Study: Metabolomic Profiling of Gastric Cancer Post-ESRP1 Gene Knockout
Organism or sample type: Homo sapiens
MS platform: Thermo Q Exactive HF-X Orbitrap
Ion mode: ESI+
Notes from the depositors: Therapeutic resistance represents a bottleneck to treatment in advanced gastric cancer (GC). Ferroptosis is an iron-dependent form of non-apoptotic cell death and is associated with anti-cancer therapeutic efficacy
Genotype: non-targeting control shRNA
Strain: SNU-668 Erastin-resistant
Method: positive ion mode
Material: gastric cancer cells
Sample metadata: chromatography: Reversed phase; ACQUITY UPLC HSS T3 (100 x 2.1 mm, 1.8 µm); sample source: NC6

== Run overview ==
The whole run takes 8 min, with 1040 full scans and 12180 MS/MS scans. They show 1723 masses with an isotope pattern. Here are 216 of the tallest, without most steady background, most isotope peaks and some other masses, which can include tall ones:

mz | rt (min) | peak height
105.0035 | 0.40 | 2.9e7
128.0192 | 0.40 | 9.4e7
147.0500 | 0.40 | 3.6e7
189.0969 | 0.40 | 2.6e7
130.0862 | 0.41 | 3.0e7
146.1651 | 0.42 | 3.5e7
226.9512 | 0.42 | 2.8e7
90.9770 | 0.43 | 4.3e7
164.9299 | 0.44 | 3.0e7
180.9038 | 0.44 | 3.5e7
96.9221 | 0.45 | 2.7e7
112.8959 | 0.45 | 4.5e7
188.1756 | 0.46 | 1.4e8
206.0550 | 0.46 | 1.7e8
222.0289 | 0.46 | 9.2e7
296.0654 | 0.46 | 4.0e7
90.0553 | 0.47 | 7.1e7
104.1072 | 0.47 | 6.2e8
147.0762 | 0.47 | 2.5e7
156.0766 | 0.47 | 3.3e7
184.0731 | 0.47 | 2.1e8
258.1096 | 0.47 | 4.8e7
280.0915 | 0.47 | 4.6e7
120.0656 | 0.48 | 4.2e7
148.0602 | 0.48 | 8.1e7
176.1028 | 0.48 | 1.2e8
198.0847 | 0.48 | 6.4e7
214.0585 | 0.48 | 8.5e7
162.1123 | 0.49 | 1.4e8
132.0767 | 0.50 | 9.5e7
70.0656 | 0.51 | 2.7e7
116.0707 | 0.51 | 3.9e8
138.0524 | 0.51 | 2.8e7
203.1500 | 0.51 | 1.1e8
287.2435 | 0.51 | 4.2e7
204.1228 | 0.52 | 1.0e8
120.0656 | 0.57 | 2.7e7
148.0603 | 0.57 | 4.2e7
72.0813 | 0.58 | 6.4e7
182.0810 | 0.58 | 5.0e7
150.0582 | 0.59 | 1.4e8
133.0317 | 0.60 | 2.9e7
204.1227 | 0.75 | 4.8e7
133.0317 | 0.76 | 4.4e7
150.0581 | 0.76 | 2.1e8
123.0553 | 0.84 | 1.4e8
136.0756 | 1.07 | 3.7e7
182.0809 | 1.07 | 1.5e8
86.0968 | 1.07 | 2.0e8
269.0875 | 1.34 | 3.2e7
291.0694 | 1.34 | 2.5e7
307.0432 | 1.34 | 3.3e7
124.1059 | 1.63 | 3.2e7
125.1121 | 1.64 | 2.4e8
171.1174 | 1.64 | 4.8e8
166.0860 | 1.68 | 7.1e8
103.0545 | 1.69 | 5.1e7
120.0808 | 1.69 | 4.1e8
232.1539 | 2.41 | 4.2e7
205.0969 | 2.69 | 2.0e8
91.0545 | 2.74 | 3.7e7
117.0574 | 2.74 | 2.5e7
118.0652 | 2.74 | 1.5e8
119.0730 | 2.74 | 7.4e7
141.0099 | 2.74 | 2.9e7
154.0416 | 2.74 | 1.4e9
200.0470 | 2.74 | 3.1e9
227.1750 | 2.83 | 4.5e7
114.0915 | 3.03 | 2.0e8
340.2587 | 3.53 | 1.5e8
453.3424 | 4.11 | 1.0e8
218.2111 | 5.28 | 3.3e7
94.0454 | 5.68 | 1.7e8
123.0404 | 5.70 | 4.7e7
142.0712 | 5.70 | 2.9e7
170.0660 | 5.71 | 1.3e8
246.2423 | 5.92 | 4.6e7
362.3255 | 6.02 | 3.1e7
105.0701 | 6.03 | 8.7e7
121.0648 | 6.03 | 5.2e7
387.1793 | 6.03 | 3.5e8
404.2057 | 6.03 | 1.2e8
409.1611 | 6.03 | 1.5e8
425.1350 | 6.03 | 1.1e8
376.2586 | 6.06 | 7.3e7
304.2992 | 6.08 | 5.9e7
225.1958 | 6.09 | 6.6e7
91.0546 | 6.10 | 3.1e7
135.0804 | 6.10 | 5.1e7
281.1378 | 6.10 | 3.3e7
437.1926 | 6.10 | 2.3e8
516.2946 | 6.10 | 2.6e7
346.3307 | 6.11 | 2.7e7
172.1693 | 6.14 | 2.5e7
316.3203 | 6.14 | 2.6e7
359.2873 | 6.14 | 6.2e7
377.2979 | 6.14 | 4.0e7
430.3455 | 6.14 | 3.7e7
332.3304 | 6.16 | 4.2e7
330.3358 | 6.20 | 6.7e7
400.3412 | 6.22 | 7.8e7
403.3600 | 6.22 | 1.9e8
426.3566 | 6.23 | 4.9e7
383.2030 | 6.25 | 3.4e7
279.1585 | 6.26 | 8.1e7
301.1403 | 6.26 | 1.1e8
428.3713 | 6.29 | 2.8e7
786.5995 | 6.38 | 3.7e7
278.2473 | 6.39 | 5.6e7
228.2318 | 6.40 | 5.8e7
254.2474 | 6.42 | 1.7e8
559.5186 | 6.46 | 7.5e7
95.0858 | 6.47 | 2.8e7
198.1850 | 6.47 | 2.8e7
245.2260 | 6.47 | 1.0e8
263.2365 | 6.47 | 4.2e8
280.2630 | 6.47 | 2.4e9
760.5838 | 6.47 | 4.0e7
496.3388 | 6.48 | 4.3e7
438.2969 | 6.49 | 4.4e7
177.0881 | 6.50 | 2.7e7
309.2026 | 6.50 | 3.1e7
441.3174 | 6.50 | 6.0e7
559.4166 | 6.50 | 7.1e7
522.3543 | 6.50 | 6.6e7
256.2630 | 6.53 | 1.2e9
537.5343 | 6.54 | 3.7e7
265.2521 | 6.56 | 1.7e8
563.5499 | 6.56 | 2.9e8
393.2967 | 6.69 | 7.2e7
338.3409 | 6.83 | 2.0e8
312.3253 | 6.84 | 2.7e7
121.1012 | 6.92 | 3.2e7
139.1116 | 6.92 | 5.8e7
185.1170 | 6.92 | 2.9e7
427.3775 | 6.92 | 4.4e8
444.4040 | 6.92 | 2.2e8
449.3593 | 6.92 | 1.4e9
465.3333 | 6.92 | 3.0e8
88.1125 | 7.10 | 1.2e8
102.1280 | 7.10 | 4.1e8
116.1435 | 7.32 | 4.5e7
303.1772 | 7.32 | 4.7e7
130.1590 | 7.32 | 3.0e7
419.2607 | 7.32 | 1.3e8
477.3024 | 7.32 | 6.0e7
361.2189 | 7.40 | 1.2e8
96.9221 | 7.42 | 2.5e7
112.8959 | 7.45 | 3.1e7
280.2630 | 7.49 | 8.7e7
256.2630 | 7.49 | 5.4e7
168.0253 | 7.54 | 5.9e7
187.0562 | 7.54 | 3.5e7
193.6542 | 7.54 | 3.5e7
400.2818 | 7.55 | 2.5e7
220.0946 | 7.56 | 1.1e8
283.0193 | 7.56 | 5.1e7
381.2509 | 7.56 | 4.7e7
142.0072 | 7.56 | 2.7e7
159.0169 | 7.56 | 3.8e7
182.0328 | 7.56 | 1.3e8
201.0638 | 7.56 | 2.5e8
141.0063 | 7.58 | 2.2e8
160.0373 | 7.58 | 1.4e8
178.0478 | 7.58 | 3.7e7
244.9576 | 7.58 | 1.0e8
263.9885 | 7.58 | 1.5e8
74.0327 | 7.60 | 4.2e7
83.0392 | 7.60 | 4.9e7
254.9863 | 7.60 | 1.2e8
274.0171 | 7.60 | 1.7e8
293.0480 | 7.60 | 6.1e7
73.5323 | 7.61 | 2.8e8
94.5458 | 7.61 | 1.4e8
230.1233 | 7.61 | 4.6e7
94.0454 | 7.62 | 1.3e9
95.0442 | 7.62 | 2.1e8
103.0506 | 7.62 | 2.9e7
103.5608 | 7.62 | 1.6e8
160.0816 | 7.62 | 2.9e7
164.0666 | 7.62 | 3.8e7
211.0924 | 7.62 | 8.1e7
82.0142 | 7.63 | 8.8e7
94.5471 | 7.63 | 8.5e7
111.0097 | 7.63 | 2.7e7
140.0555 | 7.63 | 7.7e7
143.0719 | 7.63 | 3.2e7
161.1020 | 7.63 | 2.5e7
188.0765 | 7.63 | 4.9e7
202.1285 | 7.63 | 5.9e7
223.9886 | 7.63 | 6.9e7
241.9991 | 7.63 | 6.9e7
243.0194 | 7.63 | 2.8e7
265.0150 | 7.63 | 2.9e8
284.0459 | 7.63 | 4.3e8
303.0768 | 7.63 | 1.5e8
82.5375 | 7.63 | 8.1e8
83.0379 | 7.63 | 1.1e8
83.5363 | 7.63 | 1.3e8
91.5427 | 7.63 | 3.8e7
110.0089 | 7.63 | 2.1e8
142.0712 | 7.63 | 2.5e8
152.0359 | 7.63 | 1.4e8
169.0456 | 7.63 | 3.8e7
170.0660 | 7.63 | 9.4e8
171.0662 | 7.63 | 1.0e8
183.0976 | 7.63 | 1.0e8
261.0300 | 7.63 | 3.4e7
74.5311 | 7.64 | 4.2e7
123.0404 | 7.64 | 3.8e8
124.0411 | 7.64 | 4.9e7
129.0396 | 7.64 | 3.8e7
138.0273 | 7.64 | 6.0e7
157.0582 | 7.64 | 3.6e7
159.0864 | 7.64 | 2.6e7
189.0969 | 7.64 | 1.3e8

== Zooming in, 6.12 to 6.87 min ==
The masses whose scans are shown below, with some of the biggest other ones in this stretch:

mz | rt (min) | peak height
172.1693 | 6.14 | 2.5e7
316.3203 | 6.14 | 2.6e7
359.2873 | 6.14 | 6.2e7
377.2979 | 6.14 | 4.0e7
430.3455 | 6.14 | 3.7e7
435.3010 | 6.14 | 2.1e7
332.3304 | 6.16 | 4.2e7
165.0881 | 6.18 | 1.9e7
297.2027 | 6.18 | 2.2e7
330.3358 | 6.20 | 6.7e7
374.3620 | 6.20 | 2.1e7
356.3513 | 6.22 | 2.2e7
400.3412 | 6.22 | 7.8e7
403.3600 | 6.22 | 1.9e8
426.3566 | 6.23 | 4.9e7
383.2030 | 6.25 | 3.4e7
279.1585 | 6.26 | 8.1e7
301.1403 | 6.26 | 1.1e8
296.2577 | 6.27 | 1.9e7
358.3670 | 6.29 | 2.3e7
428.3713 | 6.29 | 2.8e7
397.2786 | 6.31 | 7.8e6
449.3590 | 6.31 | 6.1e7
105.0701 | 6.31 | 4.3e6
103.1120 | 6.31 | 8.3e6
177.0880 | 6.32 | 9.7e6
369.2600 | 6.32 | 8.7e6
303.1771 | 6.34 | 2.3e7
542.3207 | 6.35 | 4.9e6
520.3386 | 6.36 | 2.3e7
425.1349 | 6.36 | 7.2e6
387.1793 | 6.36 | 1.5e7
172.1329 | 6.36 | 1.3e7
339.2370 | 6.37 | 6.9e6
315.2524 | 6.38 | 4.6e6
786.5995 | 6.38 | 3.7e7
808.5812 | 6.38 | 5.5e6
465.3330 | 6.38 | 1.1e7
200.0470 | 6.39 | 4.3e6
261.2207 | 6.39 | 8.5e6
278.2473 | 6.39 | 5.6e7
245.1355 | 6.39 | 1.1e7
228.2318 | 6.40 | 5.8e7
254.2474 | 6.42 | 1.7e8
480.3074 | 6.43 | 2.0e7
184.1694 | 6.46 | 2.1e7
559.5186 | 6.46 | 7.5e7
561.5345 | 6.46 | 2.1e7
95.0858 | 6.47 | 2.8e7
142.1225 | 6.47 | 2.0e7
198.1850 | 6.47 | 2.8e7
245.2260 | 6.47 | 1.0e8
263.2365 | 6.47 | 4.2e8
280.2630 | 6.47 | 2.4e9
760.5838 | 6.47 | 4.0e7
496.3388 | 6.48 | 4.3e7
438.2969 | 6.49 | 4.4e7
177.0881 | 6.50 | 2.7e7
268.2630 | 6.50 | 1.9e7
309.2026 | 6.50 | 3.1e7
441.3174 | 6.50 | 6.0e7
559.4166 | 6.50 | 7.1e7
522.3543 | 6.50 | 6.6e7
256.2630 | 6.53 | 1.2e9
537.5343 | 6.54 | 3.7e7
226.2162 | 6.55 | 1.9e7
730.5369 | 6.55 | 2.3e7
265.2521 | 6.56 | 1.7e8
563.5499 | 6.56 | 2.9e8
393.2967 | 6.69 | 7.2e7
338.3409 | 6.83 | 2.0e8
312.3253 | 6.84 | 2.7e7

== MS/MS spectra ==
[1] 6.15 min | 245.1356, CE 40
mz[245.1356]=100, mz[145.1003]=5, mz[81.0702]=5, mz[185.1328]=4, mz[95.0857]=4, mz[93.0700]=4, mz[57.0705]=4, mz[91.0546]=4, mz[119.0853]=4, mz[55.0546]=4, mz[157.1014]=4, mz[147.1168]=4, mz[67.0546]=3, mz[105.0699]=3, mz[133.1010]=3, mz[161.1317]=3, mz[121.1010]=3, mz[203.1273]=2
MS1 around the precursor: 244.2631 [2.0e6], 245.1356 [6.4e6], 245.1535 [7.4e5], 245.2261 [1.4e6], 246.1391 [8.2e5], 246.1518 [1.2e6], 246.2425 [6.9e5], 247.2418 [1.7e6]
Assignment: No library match. No confident formula. By mass alone: 95.0857 C7H11+, 93.0700 C7H9+, 91.0546 C7H7+, 81.0702 C6H9+, 57.0705 C4H9+. Possible markers: 91.0546 (benzyl or tropylium).

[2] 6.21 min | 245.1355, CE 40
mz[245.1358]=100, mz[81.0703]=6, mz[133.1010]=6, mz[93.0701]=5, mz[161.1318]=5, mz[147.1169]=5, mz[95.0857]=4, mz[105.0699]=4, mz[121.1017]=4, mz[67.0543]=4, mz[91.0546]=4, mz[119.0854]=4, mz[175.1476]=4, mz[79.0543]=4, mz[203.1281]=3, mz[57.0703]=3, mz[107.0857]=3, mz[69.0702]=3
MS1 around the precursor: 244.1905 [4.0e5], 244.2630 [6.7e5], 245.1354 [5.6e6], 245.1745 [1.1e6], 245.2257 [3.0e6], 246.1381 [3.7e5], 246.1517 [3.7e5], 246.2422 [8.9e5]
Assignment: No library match. Ranked ion formulas (unconfirmed): C16H21S+ 0.76. By mass alone: 147.1169 C11H15+, 133.1010 C10H13+, 95.0857 C7H11+, 93.0701 C7H9+, 81.0703 C6H9+.

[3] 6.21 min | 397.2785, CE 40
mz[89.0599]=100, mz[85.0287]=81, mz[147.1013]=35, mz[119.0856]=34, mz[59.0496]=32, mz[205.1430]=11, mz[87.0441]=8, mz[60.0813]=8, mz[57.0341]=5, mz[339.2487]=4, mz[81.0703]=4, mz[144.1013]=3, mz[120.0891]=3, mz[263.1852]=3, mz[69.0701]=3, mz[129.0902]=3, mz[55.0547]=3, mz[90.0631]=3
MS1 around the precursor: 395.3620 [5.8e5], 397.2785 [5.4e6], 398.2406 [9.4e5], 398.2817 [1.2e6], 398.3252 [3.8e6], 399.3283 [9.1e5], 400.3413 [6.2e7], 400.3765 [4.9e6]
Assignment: Peaks explained: 147.1013 C7H15O3+, 119.0856 C9H11+, 89.0599 C4H9O2+, 85.0287 C4H5O2+. Ion formula probably C19H41O8+.
Possible structures for C19H40O8 [M+H]+ (probability):
CC(CO)OCC(C)OCC(C)OCC(C)OCC(C)OCCOCCO (in silico) 0.07
COCC(O)COC(C)COC(C)COC(C)COC(C)COC(C)CO 0.05
none of these 0.88

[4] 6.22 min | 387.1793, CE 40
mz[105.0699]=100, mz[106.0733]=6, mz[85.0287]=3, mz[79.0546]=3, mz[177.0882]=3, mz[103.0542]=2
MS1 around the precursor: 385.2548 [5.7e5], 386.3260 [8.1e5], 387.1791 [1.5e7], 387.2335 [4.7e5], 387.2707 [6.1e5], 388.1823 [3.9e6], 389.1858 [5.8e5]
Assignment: Tentatively Cc1ccc(C2OC3COC(c4ccc(C)cc4)OC3C(C(O)CO)O2)cc1 (C22H26O6, [M+H]+).
Possible structures for C22H26O6 [M+H]+ (probability):
Cc1ccc(C2OC3COC(c4ccc(C)cc4)OC3C(C(O)CO)O2)cc1 0.59
none of these 0.41

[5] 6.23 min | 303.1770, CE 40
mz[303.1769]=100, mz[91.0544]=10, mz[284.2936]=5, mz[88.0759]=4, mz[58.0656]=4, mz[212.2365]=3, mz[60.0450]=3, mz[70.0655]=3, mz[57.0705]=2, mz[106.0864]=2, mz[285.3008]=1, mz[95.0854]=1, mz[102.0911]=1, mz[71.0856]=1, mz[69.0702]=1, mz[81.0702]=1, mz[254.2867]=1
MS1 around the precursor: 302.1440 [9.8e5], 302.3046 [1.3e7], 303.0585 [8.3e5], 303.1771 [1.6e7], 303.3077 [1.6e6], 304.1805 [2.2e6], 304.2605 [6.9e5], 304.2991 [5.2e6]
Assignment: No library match. No confident formula. By mass alone: 91.0544 C7H7+, 88.0759 C4H10NO+, 70.0655 C4H8N+, 60.0450 C2H6NO+, 58.0656 C3H8N+. Possible markers: 91.0544 (benzyl or tropylium), 70.0655 (proline immonium).

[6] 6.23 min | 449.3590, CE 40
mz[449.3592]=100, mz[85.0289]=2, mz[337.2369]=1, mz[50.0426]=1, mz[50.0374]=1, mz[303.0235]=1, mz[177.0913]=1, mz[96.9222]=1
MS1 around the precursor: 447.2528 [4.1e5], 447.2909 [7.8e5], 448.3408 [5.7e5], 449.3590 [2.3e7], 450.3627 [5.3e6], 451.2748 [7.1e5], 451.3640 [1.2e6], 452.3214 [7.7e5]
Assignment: Ion formula probably C26H50NaO4+. This ion alone may not settle the call.

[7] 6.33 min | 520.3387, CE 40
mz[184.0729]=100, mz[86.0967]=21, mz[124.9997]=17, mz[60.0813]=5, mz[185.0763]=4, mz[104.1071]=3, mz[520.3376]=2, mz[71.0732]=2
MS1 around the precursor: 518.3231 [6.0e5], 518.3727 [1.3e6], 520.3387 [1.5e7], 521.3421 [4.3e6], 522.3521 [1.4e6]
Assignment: Lipid: LPC 18:2 (C26H50NO7P, [M+H]+).

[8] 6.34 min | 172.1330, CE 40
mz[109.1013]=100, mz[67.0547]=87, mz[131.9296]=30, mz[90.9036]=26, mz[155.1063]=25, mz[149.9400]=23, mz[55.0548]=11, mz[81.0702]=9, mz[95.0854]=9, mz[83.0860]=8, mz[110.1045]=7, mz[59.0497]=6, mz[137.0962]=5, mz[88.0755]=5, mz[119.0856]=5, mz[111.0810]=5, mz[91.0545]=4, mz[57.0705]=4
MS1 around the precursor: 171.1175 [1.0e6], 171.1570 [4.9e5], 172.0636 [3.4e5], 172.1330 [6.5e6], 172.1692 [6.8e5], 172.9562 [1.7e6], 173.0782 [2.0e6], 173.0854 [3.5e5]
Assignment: Fragment formulas: 155.1063 C9H15O2+, 109.1013 C8H13+, 67.0547 C5H7+. The ion is C9H18NO2+.

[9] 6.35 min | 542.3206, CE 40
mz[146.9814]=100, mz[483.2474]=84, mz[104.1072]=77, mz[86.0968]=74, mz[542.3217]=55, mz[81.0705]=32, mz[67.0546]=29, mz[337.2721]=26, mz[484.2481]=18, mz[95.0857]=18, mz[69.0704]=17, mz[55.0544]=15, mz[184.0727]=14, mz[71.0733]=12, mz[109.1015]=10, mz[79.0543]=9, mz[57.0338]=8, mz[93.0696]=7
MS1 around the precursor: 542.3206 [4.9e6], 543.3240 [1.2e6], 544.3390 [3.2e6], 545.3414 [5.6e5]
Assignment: Elutes with scan 7, and together they fit one molecule, C26H50NO7P, as [M+H]+ there and [M+Na]+ here. The ion is then C26H50NNaO7P+.

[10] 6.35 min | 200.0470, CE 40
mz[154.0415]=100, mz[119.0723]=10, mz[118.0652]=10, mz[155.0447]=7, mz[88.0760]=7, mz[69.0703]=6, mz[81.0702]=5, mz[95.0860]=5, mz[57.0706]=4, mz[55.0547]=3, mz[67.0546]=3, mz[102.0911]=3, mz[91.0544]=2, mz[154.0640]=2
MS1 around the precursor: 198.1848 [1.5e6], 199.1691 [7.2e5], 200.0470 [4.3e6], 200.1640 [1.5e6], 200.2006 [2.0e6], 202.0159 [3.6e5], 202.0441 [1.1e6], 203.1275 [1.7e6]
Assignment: Likely Fenclonine, NC(Cc1ccc(Cl)cc1)C(=O)O or a close isomer (C9H10ClNO2, [M+H]+). Class: Carboxylic acids and derivatives.
Possible structures for C9H10ClNO2 [M+H]+ (probability):
Fenclonine, NC(Cc1ccc(Cl)cc1)C(=O)O 0.44
none of these 0.56

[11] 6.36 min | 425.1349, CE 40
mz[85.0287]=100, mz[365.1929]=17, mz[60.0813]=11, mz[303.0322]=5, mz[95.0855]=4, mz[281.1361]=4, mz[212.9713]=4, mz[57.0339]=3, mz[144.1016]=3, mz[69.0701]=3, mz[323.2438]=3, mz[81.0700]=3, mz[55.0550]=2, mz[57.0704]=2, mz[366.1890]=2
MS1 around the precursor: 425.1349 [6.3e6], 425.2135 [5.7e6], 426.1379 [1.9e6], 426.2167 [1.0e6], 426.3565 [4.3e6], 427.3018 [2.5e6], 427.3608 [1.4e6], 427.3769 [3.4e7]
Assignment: Tentatively Cc1ccc(C2OC3COC(c4ccc(C)cc4)OC3C(C(O)CO)O2)cc1 (C22H26O6, [M+K]+). This ion alone may not settle the call.

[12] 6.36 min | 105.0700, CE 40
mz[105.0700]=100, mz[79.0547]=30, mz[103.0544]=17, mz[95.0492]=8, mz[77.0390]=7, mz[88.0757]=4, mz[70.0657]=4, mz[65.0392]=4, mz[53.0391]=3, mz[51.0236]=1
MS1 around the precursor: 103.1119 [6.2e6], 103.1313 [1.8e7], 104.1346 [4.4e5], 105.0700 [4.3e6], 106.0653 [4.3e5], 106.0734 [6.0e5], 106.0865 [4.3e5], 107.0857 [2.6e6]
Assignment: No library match. No confident formula. Neutral losses: C2H4 to 77.0390. By mass alone: 103.0544 C8H7+, 79.0547 C6H7+, 77.0390 C6H5+, 65.0392 C5H5+, 53.0391 C4H5+.

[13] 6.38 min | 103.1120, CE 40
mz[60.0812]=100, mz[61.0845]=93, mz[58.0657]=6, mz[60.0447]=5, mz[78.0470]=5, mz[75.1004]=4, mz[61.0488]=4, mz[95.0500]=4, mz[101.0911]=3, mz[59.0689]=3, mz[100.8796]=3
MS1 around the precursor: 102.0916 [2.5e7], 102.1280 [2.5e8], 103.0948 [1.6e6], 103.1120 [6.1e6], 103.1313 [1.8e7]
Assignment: Ion formula probably C6H15O+. This ion alone may not settle the call. The spectrum may be mixed.

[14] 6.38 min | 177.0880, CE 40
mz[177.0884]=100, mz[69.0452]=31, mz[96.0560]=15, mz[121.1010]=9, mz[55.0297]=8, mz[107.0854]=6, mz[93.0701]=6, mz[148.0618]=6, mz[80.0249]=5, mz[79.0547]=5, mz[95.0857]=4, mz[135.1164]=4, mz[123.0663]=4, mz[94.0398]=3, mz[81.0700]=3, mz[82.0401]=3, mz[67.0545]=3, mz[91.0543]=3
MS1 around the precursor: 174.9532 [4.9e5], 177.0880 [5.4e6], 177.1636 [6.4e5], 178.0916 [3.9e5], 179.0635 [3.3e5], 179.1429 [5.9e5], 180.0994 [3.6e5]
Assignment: The ion is C9H14NaO2+. This ion alone may not settle the call.

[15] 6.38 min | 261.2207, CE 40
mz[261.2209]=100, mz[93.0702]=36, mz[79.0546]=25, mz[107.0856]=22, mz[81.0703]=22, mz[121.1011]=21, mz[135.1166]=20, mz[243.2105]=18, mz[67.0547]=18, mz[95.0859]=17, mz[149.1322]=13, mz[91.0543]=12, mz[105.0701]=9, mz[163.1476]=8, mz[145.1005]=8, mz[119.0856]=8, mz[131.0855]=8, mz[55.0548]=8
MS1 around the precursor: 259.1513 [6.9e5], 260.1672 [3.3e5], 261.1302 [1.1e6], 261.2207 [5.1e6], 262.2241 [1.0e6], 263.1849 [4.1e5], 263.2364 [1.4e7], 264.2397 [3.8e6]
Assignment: Assigned product ions: 107.0856 C8H11+, 93.0702 C7H9+, 79.0546 C6H7+. The ion is C18H29O+.

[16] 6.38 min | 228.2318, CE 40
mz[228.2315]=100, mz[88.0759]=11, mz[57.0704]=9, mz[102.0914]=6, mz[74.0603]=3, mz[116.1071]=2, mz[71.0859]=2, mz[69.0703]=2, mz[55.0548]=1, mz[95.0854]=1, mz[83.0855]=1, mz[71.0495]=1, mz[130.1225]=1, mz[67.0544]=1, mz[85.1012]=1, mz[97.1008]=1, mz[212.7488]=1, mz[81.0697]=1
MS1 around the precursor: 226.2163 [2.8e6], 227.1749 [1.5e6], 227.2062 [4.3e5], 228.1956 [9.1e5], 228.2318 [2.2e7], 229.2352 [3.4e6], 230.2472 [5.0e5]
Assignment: [M+H]+ of C14H29NO: Tetradecanamide, CCCCCCCCCCCCCC(N)=O, or an isomer much like it. Class: Fatty Acyls.

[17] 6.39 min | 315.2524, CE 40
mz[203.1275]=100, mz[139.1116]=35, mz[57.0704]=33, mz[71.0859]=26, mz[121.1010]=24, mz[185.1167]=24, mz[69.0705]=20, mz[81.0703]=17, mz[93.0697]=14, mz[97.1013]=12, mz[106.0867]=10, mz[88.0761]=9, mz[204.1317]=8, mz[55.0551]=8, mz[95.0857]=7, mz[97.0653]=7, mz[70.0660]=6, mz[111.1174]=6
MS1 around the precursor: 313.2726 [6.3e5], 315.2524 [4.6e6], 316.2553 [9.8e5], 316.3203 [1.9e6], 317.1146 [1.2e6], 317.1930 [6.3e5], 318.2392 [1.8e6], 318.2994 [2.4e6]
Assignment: Likely formula C18H34O4 ([M+H]+, ion C18H35O4+). Class: Fatty Acyls.
Possible structures for C18H34O4 [M+H]+ (probability):
10-(2-ethylhexoxy)-10-oxodecanoic acid, CCCCC(CC)COC(=O)CCCCCCCCC(=O)O 0.13
Dibutyl sebacate, CCCCOC(=O)CCCCCCCCC(=O)OCCCC 0.10
10-octoxy-10-oxodecanoic acid, CCCCCCCCOC(=O)CCCCCCCCC(=O)O 0.05
none of these 0.72

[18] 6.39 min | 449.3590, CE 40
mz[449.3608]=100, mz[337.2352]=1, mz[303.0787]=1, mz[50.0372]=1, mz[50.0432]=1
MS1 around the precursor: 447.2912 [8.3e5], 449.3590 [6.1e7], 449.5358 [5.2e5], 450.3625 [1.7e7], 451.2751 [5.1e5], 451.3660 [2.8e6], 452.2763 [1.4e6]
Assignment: Ion formula probably C26H50NaO4+. This scan alone may not settle the call.

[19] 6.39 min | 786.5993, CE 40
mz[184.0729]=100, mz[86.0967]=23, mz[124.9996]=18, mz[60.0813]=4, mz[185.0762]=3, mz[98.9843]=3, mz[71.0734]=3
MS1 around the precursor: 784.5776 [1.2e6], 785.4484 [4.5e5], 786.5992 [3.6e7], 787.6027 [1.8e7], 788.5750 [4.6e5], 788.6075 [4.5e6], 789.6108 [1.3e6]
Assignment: Level 3: PC 36:2 | C44H84NO8P | [M+H]+.

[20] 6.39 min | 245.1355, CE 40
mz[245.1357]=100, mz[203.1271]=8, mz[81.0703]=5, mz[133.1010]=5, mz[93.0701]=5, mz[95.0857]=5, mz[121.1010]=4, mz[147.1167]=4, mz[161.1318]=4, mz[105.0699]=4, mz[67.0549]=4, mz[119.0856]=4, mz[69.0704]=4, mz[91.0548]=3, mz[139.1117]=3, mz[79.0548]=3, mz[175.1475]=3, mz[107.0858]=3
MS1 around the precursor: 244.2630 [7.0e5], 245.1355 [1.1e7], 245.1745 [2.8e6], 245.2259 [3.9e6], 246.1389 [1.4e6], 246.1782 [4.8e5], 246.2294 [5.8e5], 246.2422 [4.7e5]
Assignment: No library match. No confident formula. By mass alone: 133.1010 C10H13+, 121.1010 C9H13+, 95.0857 C7H11+, 93.0701 C7H9+, 81.0703 C6H9+.

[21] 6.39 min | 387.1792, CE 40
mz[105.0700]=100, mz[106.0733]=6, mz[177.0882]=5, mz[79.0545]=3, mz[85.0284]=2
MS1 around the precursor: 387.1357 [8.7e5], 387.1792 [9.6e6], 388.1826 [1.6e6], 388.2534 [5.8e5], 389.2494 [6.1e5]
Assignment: Tentatively Cc1ccc(C2OC3COC(c4ccc(C)cc4)OC3C(C(O)CO)O2)cc1 (C22H26O6, [M+H]+).
Possible structures for C22H26O6 [M+H]+ (probability):
Cc1ccc(C2OC3COC(c4ccc(C)cc4)OC3C(C(O)CO)O2)cc1 0.59
none of these 0.41

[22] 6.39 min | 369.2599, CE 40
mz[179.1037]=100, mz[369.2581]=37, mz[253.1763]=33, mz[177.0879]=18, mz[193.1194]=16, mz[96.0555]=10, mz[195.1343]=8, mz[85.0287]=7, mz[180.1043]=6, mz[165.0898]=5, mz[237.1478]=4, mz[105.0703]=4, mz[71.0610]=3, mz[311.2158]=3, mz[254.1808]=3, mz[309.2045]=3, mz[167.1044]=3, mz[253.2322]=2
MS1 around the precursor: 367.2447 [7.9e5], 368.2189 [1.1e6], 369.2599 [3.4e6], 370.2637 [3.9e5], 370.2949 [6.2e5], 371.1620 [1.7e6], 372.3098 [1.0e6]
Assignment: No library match. No confident formula. By mass alone: 96.0555 C4H6N3+, 85.0287 C4H5O2+.

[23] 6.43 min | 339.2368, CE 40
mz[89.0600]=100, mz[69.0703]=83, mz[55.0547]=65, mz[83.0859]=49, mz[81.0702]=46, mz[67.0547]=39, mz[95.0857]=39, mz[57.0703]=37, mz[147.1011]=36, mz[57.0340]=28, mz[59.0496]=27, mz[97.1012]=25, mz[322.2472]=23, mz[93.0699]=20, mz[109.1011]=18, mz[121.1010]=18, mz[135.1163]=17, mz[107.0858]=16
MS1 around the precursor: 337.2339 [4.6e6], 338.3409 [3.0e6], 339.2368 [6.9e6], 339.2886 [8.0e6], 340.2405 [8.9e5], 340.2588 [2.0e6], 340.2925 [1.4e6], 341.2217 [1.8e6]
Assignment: Likely formula C16H34O7 ([M+H]+, ion C16H35O7+). Class: Organooxygen compounds.
Possible structures for C16H34O7 [M+H]+ (probability):
CC(O)COC(C)COC(C)COC(C)COCCOCCO 0.09
CC(CO)OCC(C)OCC(C)OCC(C)OCCOCCO (in silico) 0.03
none of these 0.88

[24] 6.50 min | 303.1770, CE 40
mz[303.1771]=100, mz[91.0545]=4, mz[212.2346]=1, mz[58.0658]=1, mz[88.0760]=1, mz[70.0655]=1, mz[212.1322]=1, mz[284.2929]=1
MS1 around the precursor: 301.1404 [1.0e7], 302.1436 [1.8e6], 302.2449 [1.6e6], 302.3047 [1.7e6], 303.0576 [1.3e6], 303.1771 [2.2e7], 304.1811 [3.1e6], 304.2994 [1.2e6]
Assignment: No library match. No confident formula. By mass alone: 91.0545 C7H7+, 88.0760 C4H10NO+, 70.0655 C4H8N+, 58.0658 C3H8N+. Possible markers: 91.0545 (benzyl or tropylium), 70.0655 (proline immonium).

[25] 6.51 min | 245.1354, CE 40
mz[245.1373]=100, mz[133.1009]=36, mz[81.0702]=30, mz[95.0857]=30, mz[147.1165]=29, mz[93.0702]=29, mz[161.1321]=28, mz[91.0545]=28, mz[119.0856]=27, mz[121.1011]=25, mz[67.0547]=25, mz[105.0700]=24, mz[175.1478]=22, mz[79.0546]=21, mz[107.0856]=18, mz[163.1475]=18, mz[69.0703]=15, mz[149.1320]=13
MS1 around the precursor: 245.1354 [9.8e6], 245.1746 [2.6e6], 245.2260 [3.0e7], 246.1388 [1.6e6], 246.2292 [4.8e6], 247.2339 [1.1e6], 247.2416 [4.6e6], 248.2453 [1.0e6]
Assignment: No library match. Ranked ion formulas (unconfirmed): C16H21S+ 0.87. By mass alone: 147.1165 C11H15+, 133.1009 C10H13+, 95.0857 C7H11+, 93.0702 C7H9+, 81.0702 C6H9+. The spectrum may be mixed.

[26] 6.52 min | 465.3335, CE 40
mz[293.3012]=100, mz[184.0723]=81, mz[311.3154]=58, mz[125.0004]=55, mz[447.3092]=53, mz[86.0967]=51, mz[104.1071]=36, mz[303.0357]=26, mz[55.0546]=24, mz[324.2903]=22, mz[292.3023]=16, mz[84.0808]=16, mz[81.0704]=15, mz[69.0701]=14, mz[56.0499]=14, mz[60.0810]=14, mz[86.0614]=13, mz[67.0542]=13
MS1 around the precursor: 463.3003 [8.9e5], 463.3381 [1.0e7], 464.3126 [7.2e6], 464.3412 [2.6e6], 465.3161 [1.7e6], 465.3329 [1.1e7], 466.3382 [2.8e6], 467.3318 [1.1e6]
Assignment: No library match. No confident formula. By mass alone: 104.1071 C5H14NO+, 86.0967 C5H12N+, 84.0808 C5H10N+, 81.0704 C6H9+, 55.0546 C4H7+. Possible markers: 104.1071 (choline), 84.0808 (lysine or pipecolate immonium).

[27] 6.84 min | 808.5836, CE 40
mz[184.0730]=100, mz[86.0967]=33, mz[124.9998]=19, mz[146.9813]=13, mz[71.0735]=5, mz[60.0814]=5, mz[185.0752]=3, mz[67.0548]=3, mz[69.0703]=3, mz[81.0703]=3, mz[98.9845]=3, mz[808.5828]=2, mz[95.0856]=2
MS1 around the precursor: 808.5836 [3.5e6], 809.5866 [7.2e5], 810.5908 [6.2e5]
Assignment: This mass peaks at the same time as that of scan 19, and together they fit one molecule, C44H84NO8P, as [M+H]+ there and [M+Na]+ here. So this ion is probably C44H84NNaO8P+.

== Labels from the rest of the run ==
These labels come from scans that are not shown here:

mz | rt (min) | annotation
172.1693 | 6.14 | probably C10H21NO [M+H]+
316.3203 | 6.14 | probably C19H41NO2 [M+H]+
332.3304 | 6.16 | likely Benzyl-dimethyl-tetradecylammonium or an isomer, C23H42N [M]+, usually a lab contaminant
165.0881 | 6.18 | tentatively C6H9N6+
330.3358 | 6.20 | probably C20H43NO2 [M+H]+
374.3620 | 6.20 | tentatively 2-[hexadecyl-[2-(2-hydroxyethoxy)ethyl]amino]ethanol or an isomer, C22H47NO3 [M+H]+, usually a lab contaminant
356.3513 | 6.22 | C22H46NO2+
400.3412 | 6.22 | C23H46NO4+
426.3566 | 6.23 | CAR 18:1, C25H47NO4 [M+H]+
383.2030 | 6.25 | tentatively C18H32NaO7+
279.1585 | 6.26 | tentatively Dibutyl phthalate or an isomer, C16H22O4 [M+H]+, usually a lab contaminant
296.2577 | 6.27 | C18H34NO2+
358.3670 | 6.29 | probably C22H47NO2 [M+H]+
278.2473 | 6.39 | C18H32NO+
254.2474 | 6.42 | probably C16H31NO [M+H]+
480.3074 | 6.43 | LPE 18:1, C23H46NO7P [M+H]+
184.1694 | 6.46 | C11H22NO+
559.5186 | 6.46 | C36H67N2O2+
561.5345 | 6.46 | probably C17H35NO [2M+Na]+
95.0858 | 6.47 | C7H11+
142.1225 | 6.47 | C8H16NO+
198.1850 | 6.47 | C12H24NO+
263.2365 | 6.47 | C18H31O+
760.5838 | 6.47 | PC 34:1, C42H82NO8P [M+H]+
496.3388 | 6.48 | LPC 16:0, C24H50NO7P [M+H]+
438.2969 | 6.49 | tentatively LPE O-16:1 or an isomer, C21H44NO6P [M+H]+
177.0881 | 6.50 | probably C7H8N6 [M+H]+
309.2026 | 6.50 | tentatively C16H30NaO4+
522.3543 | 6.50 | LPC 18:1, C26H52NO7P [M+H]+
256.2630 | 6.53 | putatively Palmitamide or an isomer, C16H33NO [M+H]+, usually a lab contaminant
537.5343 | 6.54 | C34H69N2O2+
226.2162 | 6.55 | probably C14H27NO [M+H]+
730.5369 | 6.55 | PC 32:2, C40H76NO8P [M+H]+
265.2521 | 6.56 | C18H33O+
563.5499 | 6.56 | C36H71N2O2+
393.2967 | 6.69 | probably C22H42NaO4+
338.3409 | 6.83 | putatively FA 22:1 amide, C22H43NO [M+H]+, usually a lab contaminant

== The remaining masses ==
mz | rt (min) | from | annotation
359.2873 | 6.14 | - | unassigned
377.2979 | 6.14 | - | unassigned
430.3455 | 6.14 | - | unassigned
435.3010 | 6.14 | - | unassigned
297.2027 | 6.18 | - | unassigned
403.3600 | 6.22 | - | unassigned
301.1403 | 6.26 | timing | probably [M+Na]+ of the molecule that gives 279.1585 (tentatively Dibutyl phthalate or an isomer), usually a lab contaminant
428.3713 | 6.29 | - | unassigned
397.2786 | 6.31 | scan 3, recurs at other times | tentatively C19H41O8+ (perhaps background, or a peak's tail)
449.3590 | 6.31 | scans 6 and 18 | tentatively C26H50NaO4+
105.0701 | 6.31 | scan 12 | unassigned
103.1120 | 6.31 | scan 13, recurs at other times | tentatively C6H15O+ (the spectrum may be mixed) (perhaps background, or a peak's tail)
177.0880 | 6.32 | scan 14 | probably C9H14NaO2+
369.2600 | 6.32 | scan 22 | unassigned
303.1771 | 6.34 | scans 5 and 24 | unassigned
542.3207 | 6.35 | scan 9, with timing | probably [M+Na]+ of the molecule that gives 520.3386 (LPC 18:2)
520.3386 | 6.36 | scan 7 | LPC 18:2, C26H50NO7P [M+H]+
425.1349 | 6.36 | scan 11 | tentatively Cc1ccc(C2OC3COC(c4ccc(C)cc4)OC3C(C(O)CO)O2)cc1, C22H26O6 [M+K]+
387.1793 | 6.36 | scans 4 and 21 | tentatively Cc1ccc(C2OC3COC(c4ccc(C)cc4)OC3C(C(O)CO)O2)cc1, C22H26O6 [M+H]+
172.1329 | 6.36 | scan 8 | C9H18NO2+
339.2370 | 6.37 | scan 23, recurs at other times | probably C16H34O7 [M+H]+ (perhaps background, or a peak's tail)
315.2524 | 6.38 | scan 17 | probably C18H34O4 [M+H]+
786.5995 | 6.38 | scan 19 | PC 36:2, C44H84NO8P [M+H]+
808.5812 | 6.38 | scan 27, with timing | probably [M+Na]+ of the molecule that gives 786.5995 (PC 36:2)
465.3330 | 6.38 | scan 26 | unassigned
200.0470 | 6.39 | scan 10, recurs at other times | likely Fenclonine or an isomer, C9H10ClNO2 [M+H]+, often an added standard (perhaps background, or a peak's tail)
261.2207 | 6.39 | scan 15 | C18H29O+
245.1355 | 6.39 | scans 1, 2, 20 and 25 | unassigned
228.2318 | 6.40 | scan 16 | Tetradecanamide or an isomer, C14H29NO [M+H]+, usually a lab contaminant
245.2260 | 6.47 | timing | probably [M+H-H2O]+ of the molecule that gives 263.2365 (C18H30O)
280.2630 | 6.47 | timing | probably [M+NH4]+ of the molecule that gives 263.2365 (C18H30O)
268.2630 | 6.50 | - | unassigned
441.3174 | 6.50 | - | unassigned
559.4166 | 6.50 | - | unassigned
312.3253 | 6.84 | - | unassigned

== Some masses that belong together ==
- At 6.26 min, 2 masses probably come from one molecule, tentatively Dibutyl phthalate or an isomer (C16H22O4), usually a lab contaminant: 279.1585 [M+H]+ and 301.1403 [M+Na]+.
- At 6.36 min, 2 masses probably come from one molecule, LPC 18:2 (C26H50NO7P): 520.3386 [M+H]+ and 542.3207 [M+Na]+.
- At 6.38 min, 2 masses probably come from one molecule, PC 36:2 (C44H84NO8P): 786.5995 [M+H]+ and 808.5812 [M+Na]+.
- At 6.47 min, 3 masses probably come from one molecule, C18H30O: 263.2365 [M+H]+, 280.2630 [M+NH4]+ and 245.2260 [M+H-H2O]+.